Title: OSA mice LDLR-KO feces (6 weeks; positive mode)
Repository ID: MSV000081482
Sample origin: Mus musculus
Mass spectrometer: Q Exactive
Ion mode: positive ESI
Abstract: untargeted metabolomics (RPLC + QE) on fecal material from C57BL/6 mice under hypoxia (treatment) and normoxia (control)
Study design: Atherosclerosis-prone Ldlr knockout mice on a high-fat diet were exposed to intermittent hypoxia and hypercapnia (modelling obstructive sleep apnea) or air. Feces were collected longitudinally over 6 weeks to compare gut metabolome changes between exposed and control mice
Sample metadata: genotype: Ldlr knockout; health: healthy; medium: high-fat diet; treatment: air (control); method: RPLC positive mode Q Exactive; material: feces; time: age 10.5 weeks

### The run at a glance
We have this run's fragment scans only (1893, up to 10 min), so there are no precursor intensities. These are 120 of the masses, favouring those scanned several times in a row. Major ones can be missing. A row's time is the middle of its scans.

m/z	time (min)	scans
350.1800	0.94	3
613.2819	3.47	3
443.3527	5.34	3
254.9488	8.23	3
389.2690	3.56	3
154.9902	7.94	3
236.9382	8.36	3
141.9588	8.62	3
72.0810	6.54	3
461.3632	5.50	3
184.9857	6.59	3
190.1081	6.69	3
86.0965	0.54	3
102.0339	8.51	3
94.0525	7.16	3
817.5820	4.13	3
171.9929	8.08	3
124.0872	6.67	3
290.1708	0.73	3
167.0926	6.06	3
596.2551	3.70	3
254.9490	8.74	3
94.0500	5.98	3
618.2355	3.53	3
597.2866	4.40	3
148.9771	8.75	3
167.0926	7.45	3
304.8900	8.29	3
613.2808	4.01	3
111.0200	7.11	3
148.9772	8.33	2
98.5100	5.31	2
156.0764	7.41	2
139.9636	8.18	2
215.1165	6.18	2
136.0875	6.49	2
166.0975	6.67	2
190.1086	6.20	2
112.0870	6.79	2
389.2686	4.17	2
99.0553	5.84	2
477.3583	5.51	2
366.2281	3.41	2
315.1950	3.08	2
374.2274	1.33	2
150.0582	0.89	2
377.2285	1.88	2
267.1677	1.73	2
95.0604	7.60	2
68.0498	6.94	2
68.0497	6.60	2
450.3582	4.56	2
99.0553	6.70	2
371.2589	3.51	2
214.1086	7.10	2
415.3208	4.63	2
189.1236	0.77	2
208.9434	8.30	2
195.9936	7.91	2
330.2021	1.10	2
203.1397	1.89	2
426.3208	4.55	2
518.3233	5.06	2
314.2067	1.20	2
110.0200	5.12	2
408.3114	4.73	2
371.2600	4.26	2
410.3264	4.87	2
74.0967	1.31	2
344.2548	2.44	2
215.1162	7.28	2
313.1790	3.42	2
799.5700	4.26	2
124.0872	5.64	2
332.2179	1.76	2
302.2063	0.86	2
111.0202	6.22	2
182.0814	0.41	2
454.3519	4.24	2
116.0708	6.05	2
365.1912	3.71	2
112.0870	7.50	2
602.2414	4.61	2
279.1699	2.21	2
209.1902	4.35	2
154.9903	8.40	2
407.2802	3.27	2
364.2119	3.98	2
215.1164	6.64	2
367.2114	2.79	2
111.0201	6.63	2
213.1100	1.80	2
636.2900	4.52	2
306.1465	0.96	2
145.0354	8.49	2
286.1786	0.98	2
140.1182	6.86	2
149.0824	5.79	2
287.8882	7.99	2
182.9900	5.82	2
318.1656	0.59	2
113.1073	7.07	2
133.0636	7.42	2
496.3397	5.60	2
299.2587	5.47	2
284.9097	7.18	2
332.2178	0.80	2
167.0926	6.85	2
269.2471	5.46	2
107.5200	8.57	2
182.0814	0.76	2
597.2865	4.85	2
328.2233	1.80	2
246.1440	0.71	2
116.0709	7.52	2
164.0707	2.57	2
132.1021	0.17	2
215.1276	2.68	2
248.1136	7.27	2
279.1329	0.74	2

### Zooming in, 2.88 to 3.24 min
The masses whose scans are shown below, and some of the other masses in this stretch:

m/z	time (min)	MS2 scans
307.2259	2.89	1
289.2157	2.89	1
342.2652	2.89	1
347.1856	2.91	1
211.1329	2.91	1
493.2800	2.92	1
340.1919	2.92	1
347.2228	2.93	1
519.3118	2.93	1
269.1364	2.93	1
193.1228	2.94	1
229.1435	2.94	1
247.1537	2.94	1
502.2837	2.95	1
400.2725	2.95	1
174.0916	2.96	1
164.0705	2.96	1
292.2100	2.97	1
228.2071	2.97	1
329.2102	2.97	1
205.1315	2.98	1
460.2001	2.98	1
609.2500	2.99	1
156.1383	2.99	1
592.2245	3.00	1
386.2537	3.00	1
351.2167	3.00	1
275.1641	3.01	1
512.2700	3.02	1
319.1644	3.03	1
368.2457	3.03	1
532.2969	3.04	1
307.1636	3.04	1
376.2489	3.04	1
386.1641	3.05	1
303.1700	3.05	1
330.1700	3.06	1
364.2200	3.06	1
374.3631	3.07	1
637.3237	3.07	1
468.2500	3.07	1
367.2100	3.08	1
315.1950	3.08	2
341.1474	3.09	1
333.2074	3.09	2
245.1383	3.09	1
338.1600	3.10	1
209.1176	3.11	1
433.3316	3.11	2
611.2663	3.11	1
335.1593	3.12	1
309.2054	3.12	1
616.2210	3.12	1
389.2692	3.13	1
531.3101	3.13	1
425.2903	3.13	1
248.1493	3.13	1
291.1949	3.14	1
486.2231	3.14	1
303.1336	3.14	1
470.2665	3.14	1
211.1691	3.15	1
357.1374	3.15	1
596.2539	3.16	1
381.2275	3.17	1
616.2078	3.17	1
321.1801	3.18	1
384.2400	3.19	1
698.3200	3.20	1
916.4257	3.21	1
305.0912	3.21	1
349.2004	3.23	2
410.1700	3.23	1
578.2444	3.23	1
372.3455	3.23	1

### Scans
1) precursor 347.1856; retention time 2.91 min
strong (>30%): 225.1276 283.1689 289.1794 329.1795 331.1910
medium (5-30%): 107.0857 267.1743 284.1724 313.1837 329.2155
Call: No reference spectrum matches. No confident formula. Precursor loses CH2O2 + H2O to 283.1689. Low-mass fragments fit 107.0857 C8H11+.

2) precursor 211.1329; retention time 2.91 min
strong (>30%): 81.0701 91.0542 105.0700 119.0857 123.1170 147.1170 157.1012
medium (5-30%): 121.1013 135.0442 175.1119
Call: Ion formula C12H19O3+; adduct and structure open. Possibly formed in the source. Confidence 1.00.
Peaks:
- m/z 81.0701 C6H9+
- m/z 91.0542 C7H7+
- m/z 105.0700 C8H9+
- m/z 119.0857 C9H11+
- m/z 121.1013 C9H13+
- m/z 123.1170 C9H15+
- m/z 147.1170 C11H15+
- m/z 157.1012 C12H13+
- m/z 175.1119 C12H15O+

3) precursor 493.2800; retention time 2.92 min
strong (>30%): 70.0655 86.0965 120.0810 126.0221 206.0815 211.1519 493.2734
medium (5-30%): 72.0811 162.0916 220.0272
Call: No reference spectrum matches. No confident formula. Low-mass fragments fit 120.0810 C8H10N+, 86.0965 C5H12N+, 72.0811 C4H10N+, 70.0655 C4H8N+. Often a marker: 120.0810 (phenylalanine immonium), 86.0965 (leucine or isoleucine immonium), 70.0655 (proline immonium); isomers are possible.

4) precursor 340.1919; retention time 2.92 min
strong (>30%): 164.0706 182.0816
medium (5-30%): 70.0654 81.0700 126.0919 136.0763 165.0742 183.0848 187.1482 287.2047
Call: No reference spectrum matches. Tentative formulas, best first: C18H30NO3S+ 0.15. Low-mass fragments fit 136.0763 C8H10NO+, 81.0700 C6H9+, 70.0654 C4H8N+.

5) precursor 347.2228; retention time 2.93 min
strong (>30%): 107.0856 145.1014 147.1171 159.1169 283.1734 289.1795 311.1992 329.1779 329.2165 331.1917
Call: Ion C21H31O4+, likely [M+H]+ of C21H30O4; structure open. Confidence 0.81.
Peaks:
- m/z 107.0856 C8H11+
- m/z 145.1014 C11H13+
- m/z 147.1171 C11H15+
- m/z 159.1169 C12H15+
- m/z 289.1795 C18H25O3+
- m/z 311.1992 C21H27O2+
- m/z 331.1917 C20H27O4+

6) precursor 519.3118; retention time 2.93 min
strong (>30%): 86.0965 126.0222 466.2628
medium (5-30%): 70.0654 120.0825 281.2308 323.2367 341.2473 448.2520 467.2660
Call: Ion formula probably C25H47N2O7S+. Confidence 0.63.
Peaks:
- m/z 70.0654 C4H8N+
- m/z 86.0965 C5H12N+
- m/z 126.0222 C2H8NO3S+
- m/z 281.2308 C18H33S+
- m/z 341.2473 C23H33O2+
- m/z 448.2520 C25H38NO4S+
- m/z 466.2628 C25H40NO5S+
Possible structures for C25H43NO7S [M+NH4]+ (probability):
- CC(CC(=O)NCCS(=O)(=O)O)C1CCC2C3C(O)C(O)C4CC(O)CCC4(C)C3CCC12C (in silico) (0.11)
- not listed (0.89)

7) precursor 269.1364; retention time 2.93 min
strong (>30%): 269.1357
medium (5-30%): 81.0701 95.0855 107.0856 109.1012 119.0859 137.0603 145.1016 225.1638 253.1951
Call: Ion C12H22NaO5+, likely [M+Na]+ of C12H22O5; structure open. Confidence 0.74.
Peaks:
- m/z 81.0701 C6H9+
- m/z 95.0855 C7H11+
- m/z 107.0856 C8H11+
- m/z 109.1012 C8H13+
- m/z 119.0859 C9H11+
- m/z 137.0603 C8H9O2+
- m/z 145.1016 C11H13+
- m/z 269.1357 C12H22NaO5+ (precursor)

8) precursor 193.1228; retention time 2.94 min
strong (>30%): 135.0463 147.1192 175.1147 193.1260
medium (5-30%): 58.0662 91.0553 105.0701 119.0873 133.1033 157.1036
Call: Ion formula C12H17O2+; adduct and structure open. This scan alone may not settle the call.

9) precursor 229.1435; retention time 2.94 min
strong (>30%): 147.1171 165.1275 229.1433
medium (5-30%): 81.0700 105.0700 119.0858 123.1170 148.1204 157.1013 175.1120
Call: Ion formula C12H21O4+; adduct and structure open. Confidence 1.00.
Peaks:
- m/z 81.0700 C6H9+
- m/z 105.0700 C8H9+
- m/z 119.0858 C9H11+
- m/z 123.1170 C9H15+
- m/z 147.1171 C11H15+
- m/z 157.1013 C12H13+
- m/z 165.1275 C11H17O+
- m/z 175.1120 C12H15O+
- m/z 229.1433 C12H21O4+ (precursor)

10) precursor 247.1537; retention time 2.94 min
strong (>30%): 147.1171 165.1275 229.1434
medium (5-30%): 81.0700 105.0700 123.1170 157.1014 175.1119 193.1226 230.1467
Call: Elutes with scan 7, and together they fit one molecule, C12H22O5, as [M+Na]+ there and [M+H]+ here. That would make the ion C12H23O5+.
Peaks:
- m/z 81.0700 C6H9+
- m/z 105.0700 C8H9+
- m/z 123.1170 C9H15+
- m/z 147.1171 C11H15+
- m/z 157.1014 C12H13+
- m/z 165.1275 C11H17O+
- m/z 175.1119 C12H15O+
- m/z 193.1226 C12H17O2+
- m/z 229.1434 C12H21O4+

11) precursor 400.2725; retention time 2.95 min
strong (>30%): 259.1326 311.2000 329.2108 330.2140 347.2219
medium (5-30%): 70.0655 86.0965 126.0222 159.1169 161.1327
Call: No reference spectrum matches. No confident formula. Low-mass fragments fit 161.1327 C12H17+, 159.1169 C12H15+, 86.0965 C5H12N+, 70.0655 C4H8N+. Often a marker: 86.0965 (leucine or isoleucine immonium), 70.0655 (proline immonium); isomers are possible.

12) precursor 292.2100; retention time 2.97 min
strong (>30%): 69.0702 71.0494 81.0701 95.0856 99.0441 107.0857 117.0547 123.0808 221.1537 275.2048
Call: Ion formula probably C14H30NO5+. This ion alone may not settle the call. Confidence 0.72.
Peaks:
- m/z 69.0702 C5H9+
- m/z 71.0494 C4H7O+
- m/z 81.0701 C6H9+
- m/z 95.0856 C7H11+
- m/z 99.0441 C5H7O2+
- m/z 107.0857 C8H11+
- m/z 117.0547 C5H9O3+
- m/z 123.0808 C8H11O+
- m/z 221.1537 C14H21O2+

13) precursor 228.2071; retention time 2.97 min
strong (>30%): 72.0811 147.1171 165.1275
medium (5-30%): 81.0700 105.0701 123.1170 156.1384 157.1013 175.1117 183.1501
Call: Ion formula probably C12H26N3O+. This spectrum alone may not be enough to confirm it.

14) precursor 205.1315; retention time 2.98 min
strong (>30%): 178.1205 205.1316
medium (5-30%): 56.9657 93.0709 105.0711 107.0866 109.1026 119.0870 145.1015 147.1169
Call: Ion formula probably C10H18N2NaO+. This scan alone may not settle the call. Confidence 0.83.
Peaks:
- m/z 93.0709 C7H9+
- m/z 105.0711 C8H9+
- m/z 107.0866 C8H11+
- m/z 178.1205 C9H17NNaO+
- m/z 205.1316 C10H18N2NaO+ (precursor)

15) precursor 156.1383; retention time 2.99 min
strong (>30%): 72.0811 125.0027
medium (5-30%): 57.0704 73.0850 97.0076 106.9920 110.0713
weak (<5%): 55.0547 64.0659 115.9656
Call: Ion C9H18NO+, likely [M+H]+ of C9H17NO; structure open. Confidence 0.80.
Peaks:
- m/z 55.0547 C4H7+
- m/z 57.0704 C4H9+
- m/z 72.0811 C4H10N+

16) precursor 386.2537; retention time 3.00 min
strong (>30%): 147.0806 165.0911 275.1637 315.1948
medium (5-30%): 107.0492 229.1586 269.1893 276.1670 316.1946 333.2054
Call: Ion formula probably C20H36NO6+. Confidence 0.68.
Peaks:
- m/z 107.0492 C7H7O+
- m/z 147.0806 C10H11O+
- m/z 165.0911 C10H13O2+
- m/z 269.1893 C19H25O+
- m/z 275.1637 C17H23O3+
- m/z 315.1948 C20H27O3+
- m/z 333.2054 C20H29O4+

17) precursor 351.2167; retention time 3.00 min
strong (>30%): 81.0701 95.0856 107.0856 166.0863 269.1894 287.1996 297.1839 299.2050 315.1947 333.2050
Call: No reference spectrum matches. No confident formula. Precursor loses H2O to 333.2050, 2 H2O to 315.1947, 3 H2O to 297.1839, CH2O2 + H2O to 287.1996. Low-mass fragments fit 107.0856 C8H11+, 95.0856 C7H11+, 81.0701 C6H9+.

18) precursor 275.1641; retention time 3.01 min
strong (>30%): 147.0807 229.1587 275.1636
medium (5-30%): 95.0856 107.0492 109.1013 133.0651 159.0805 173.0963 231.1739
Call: Tentatively Podocarpic acid, CC1(C(=O)O)CCCC2(C)c3cc(O)ccc3CCC12 (C17H22O3, [M+H]+). Confidence 0.54.
Peaks:
- m/z 95.0856 C7H11+
- m/z 107.0492 C7H7O+
- m/z 109.1013 C8H13+
- m/z 133.0651 C9H9O+
- m/z 147.0807 C10H11O+
- m/z 159.0805 C11H11O+
- m/z 173.0963 C12H13O+
- m/z 229.1587 C16H21O+
- m/z 231.1739 C16H23O+
- m/z 275.1636 C17H23O3+ (precursor)
Possible structures for C17H22O3 [M+H]+ (probability):
- Podocarpic acid, CC1(C(=O)O)CCCC2(C)c3cc(O)ccc3CCC12 (0.54)
- 13-Hydroxy-8,11,13-podocarpatrien-18-oic acid, CC1(C(=O)O)CCCC2(C)c3ccc(O)cc3CCC12 (0.16)
- not listed (0.30)

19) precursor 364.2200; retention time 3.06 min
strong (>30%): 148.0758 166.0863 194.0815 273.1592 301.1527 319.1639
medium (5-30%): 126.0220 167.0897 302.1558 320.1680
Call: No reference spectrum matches. No confident formula. Precursor loses C2H7N to 319.1639.

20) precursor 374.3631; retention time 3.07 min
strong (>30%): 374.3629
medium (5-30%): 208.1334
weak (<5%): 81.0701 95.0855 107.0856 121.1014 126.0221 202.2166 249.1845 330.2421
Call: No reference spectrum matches. No confident formula. Low-mass fragments fit 121.1014 C9H13+, 107.0856 C8H11+, 95.0855 C7H11+, 81.0701 C6H9+.

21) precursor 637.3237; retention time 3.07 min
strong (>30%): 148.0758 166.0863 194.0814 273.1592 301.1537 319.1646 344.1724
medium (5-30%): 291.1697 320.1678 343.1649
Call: Ion formula probably C34H45N4O8+. Confidence 0.51.
Peaks:
- m/z 148.0758 C9H10NO+
- m/z 166.0863 C9H12NO2+
- m/z 194.0814 C10H12NO3+
- m/z 273.1592 C16H21N2O2+
- m/z 291.1697 C16H23N2O3+
- m/z 301.1537 C17H21N2O3+
- m/z 319.1646 C17H23N2O4+
- m/z 343.1649 C19H23N2O4+
- m/z 344.1724 C16H26NO7+

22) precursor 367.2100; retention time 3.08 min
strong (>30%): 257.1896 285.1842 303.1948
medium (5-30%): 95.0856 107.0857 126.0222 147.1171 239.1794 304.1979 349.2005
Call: Ion C20H31O6+, likely [M+H]+ of C20H30O6; structure open. Confidence 0.86.
Peaks:
- m/z 95.0856 C7H11+
- m/z 107.0857 C8H11+
- m/z 147.1171 C11H15+
- m/z 239.1794 C18H23+
- m/z 257.1896 C18H25O+
- m/z 285.1842 C19H25O2+
- m/z 303.1948 C19H27O3+
- m/z 349.2005 C20H29O5+

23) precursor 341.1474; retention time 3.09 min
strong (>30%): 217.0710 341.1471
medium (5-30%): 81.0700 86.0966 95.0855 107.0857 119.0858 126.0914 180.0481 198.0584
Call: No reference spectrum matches. No confident formula. Low-mass fragments fit 119.0858 C9H11+, 107.0857 C8H11+, 95.0855 C7H11+, 86.0966 C5H12N+, 81.0700 C6H9+. Often a marker: 86.0966 (leucine or isoleucine immonium); isomers are possible.

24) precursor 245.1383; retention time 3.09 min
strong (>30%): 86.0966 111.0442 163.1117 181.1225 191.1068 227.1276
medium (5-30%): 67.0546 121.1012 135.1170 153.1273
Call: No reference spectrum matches. Tentative formulas, best first: C13H17N4O+ 0.09. Precursor loses H2O to 227.1276, 3 H2O to 191.1068, CH2O2 + H2O to 181.1225. Low-mass fragments fit 135.1170 C10H15+, 121.1012 C9H13+, 86.0966 C5H12N+, 67.0546 C5H7+. Often a marker: 86.0966 (leucine or isoleucine immonium); isomers are possible.

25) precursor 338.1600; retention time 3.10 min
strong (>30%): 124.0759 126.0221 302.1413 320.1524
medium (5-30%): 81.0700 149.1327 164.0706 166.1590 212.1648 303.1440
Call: Ion formula probably C17H24NO6+. This spectrum alone may not be enough to confirm it.

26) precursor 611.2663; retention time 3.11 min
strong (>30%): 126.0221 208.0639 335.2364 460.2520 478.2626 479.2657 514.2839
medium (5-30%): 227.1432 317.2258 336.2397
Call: Ion C26H47N2O10S2+, likely [M+NH4]+ of C26H43NO10S2; structure open. Confidence 0.84. Likely class: Steroids and steroid derivatives.
Peaks:
- m/z 126.0221 C2H8NO3S+
- m/z 208.0639 C7H14NO4S+
- m/z 227.1432 C16H19O+
- m/z 460.2520 C22H38NO9+
- m/z 514.2839 C26H44NO7S+

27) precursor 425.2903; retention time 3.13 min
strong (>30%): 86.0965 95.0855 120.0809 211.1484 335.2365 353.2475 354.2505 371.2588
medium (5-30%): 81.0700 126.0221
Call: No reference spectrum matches. No confident formula. Precursor loses 3 H2O to 371.2588. Low-mass fragments fit 120.0809 C8H10N+, 95.0855 C7H11+, 86.0965 C5H12N+, 81.0700 C6H9+. Often a marker: 120.0809 (phenylalanine immonium), 86.0965 (leucine or isoleucine immonium); isomers are possible.

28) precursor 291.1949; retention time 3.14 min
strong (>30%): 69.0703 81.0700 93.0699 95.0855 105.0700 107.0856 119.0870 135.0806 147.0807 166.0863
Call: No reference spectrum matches. No confident formula. Low-mass fragments fit 107.0856 C8H11+, 105.0700 C8H9+, 95.0855 C7H11+, 93.0699 C7H9+, 81.0700 C6H9+, 69.0703 C5H9+.

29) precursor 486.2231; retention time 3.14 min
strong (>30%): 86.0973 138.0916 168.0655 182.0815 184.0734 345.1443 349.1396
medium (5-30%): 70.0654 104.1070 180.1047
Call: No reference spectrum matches. No confident formula. Low-mass fragments fit 104.1070 C5H14NO+, 86.0973 C5H12N+, 70.0654 C4H8N+. Often a marker: 104.1070 (choline), 70.0654 (proline immonium); isomers are possible.

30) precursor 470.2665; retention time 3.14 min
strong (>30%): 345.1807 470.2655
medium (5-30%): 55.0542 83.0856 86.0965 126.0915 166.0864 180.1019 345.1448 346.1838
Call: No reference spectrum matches. No confident formula. Low-mass fragments fit 86.0965 C5H12N+, 83.0856 C6H11+, 55.0542 C4H7+. Often a marker: 86.0965 (leucine or isoleucine immonium); isomers are possible.

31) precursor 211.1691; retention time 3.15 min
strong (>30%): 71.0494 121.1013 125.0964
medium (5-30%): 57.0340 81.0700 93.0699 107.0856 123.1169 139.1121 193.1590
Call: Ion C13H23O2+, likely [M+H]+ of C13H22O2; structure open. Confidence 0.86.
Peaks:
- m/z 57.0340 C3H5O+
- m/z 71.0494 C4H7O+
- m/z 81.0700 C6H9+
- m/z 93.0699 C7H9+
- m/z 107.0856 C8H11+
- m/z 121.1013 C9H13+
- m/z 123.1169 C9H15+
- m/z 125.0964 C8H13O+
- m/z 139.1121 C9H15O+
- m/z 193.1590 C13H21O+

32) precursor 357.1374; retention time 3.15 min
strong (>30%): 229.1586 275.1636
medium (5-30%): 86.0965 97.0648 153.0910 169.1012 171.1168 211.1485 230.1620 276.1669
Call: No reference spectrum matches. Tentative formulas, best first: C18H21N4O2S+ 0.34. Low-mass fragments fit 171.1168 C13H15+, 169.1012 C13H13+, 86.0965 C5H12N+.

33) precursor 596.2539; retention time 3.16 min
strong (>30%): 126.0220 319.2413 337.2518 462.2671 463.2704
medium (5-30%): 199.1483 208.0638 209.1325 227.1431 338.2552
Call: Tentatively 3-Sulfocholyltaurine, CC(CCC(=O)NCCS(=O)(=O)O)C1CCC2C3C(O)CC4CC(OS(=O)(=O)O)CCC4(C)C3CC(O)C12C or a related isomer (C26H45NO10S2, [M+H]+). Confidence 0.52. Likely class: Steroids and steroid derivatives.
Peaks:
- m/z 126.0220 C2H8NO3S+
- m/z 199.1483 C15H19+
- m/z 208.0638 C7H14NO4S+
- m/z 209.1325 C16H17+
- m/z 227.1431 C16H19O+
- m/z 319.2413 C24H31+
- m/z 337.2518 C24H33O+
- m/z 462.2671 C22H40NO9+
Possible structures for C26H45NO10S2 [M+H]+ (probability):
- 3-Sulfocholyltaurine, CC(CCC(=O)NCCS(=O)(=O)O)C1CCC2C3C(O)CC4CC(OS(=O)(=O)O)CCC4(C)C3CC(O)C12C (0.40)
- CC(CCC(=O)NCCS(=O)(=O)O)C1CCC2C3C(OS(=O)(=O)O)CC4CC(O)CCC4(C)C3CC(O)C12C (0.13)
- CC(CCC(=O)NCCS(=O)(=O)O)C1CCC2C3C(OS(=O)(=O)O)C(O)C4CC(O)CCC4(C)C3CCC12C (0.06)
- not listed (0.41)

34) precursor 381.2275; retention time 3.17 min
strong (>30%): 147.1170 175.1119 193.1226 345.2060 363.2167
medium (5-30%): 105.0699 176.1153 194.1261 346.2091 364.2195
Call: Ion C21H33O6+, likely [M+H]+ of C21H32O6; structure open. Confidence 0.75.
Peaks:
- m/z 105.0699 C8H9+
- m/z 147.1170 C11H15+
- m/z 175.1119 C12H15O+
- m/z 193.1226 C12H17O2+
- m/z 345.2060 C21H29O4+
- m/z 363.2167 C21H31O5+

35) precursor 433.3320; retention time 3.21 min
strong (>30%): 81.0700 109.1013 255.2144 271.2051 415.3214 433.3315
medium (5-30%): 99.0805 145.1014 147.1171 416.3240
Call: Precursor ion composition C27H45O4+; no structure assigned.
Peaks:
- m/z 81.0700 C6H9+
- m/z 99.0805 C6H11O+
- m/z 109.1013 C8H13+
- m/z 145.1014 C11H13+
- m/z 147.1171 C11H15+
- m/z 271.2051 C19H27O+
- m/z 415.3214 C27H43O3+
- m/z 433.3315 C27H45O4+ (precursor)

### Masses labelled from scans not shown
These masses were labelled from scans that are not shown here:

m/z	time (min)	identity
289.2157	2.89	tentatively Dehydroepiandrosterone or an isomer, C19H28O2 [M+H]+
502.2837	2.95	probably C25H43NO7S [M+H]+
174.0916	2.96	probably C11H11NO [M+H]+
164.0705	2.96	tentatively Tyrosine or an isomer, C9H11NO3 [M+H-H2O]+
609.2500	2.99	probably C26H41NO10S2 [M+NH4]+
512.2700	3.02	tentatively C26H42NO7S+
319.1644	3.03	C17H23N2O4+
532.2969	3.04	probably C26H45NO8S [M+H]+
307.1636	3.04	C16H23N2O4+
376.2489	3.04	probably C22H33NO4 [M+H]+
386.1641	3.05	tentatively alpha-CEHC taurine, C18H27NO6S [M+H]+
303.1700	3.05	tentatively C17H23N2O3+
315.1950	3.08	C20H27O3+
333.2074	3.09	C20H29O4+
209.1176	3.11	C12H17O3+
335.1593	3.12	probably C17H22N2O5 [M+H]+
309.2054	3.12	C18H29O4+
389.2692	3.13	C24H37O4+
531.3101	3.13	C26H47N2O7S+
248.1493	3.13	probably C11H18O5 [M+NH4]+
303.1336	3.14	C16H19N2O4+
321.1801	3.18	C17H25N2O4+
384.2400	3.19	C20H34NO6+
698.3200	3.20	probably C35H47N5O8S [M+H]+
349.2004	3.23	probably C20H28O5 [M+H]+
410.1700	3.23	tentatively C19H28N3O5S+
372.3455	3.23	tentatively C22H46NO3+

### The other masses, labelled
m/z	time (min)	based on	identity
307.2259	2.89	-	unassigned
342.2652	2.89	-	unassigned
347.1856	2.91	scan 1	unassigned
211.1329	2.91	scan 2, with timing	probably [M+H-2H2O]+ of the molecule that gives 247.1537 (C12H22O5)
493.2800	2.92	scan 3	unassigned
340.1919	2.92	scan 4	unassigned
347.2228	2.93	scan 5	probably C21H30O4 [M+H]+
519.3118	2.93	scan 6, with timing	probably [M+NH4]+ of the molecule that gives 502.2837 (C25H43NO7S)
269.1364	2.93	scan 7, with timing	probably [M+Na]+ of the molecule that gives 247.1537 (C12H22O5)
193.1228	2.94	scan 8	probably C12H17O2+
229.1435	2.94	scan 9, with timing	probably [M+H-H2O]+ of the molecule that gives 247.1537 (C12H22O5)
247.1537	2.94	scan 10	probably C12H22O5 [M+H]+
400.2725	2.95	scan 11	unassigned
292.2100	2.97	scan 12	tentatively C14H30NO5+
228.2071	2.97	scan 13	tentatively C12H26N3O+
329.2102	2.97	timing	probably [M+H-H2O]+ of the molecule that gives 347.2228 (C21H30O4)
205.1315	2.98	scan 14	tentatively C10H18N2NaO+
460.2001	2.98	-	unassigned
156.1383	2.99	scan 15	probably C9H17NO [M+H]+
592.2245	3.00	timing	probably [M+H]+ of the molecule that gives 609.2500 (C26H41NO10S2)
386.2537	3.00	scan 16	tentatively C20H36NO6+
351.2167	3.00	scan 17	unassigned
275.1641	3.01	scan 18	tentatively Podocarpic acid, C17H22O3 [M+H]+
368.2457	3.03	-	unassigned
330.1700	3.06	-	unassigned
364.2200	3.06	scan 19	unassigned
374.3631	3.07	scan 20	unassigned
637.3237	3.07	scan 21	tentatively C34H45N4O8+
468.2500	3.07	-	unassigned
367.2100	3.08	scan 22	probably C20H30O6 [M+H]+
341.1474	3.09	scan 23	unassigned
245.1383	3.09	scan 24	unassigned
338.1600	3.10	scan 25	tentatively C17H24NO6+
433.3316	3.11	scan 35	C27H45O4+
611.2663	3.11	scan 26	probably C26H43NO10S2 [M+NH4]+
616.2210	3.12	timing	probably [M+Na]+ of the molecule that gives 611.2663 (C26H43NO10S2)
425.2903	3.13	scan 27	unassigned
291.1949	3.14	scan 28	unassigned
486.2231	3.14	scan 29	unassigned
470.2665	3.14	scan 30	unassigned
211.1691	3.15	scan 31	probably C13H22O2 [M+H]+
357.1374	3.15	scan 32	unassigned
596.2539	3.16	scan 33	tentatively 3-Sulfocholyltaurine or an isomer, C26H45NO10S2 [M+H]+
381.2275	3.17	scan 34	probably C21H32O6 [M+H]+
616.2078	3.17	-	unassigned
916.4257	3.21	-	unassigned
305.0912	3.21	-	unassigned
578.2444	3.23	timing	probably [M+H-H2O]+ of the molecule that gives 596.2539 (tentatively 3-Sulfocholyltaurine or an isomer)

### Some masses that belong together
- At 2.93 min, 2 masses probably come from one molecule, C21H30O4: 347.2228 [M+H]+ and 329.2102 [M+H-H2O]+.
- At 2.94 min, 4 masses probably come from one molecule, C12H22O5: 247.1537 [M+H]+, 269.1364 [M+Na]+, 229.1435 [M+H-H2O]+ and 211.1329 [M+H-2H2O]+.
- At 2.95 min, 2 masses probably come from one molecule, C25H43NO7S: 502.2837 [M+H]+ and 519.3118 [M+NH4]+.
- At 2.99 min, 2 masses probably come from one molecule, C26H41NO10S2: 609.2500 [M+NH4]+ and 592.2245 [M+H]+.
- At 3.11 min, 2 masses probably come from one molecule, C26H43NO10S2: 611.2663 [M+NH4]+ and 616.2210 [M+Na]+.
- At 3.16 min, 2 masses probably come from one molecule, tentatively 3-Sulfocholyltaurine or an isomer (C26H45NO10S2): 596.2539 [M+H]+ and 578.2444 [M+H-H2O]+.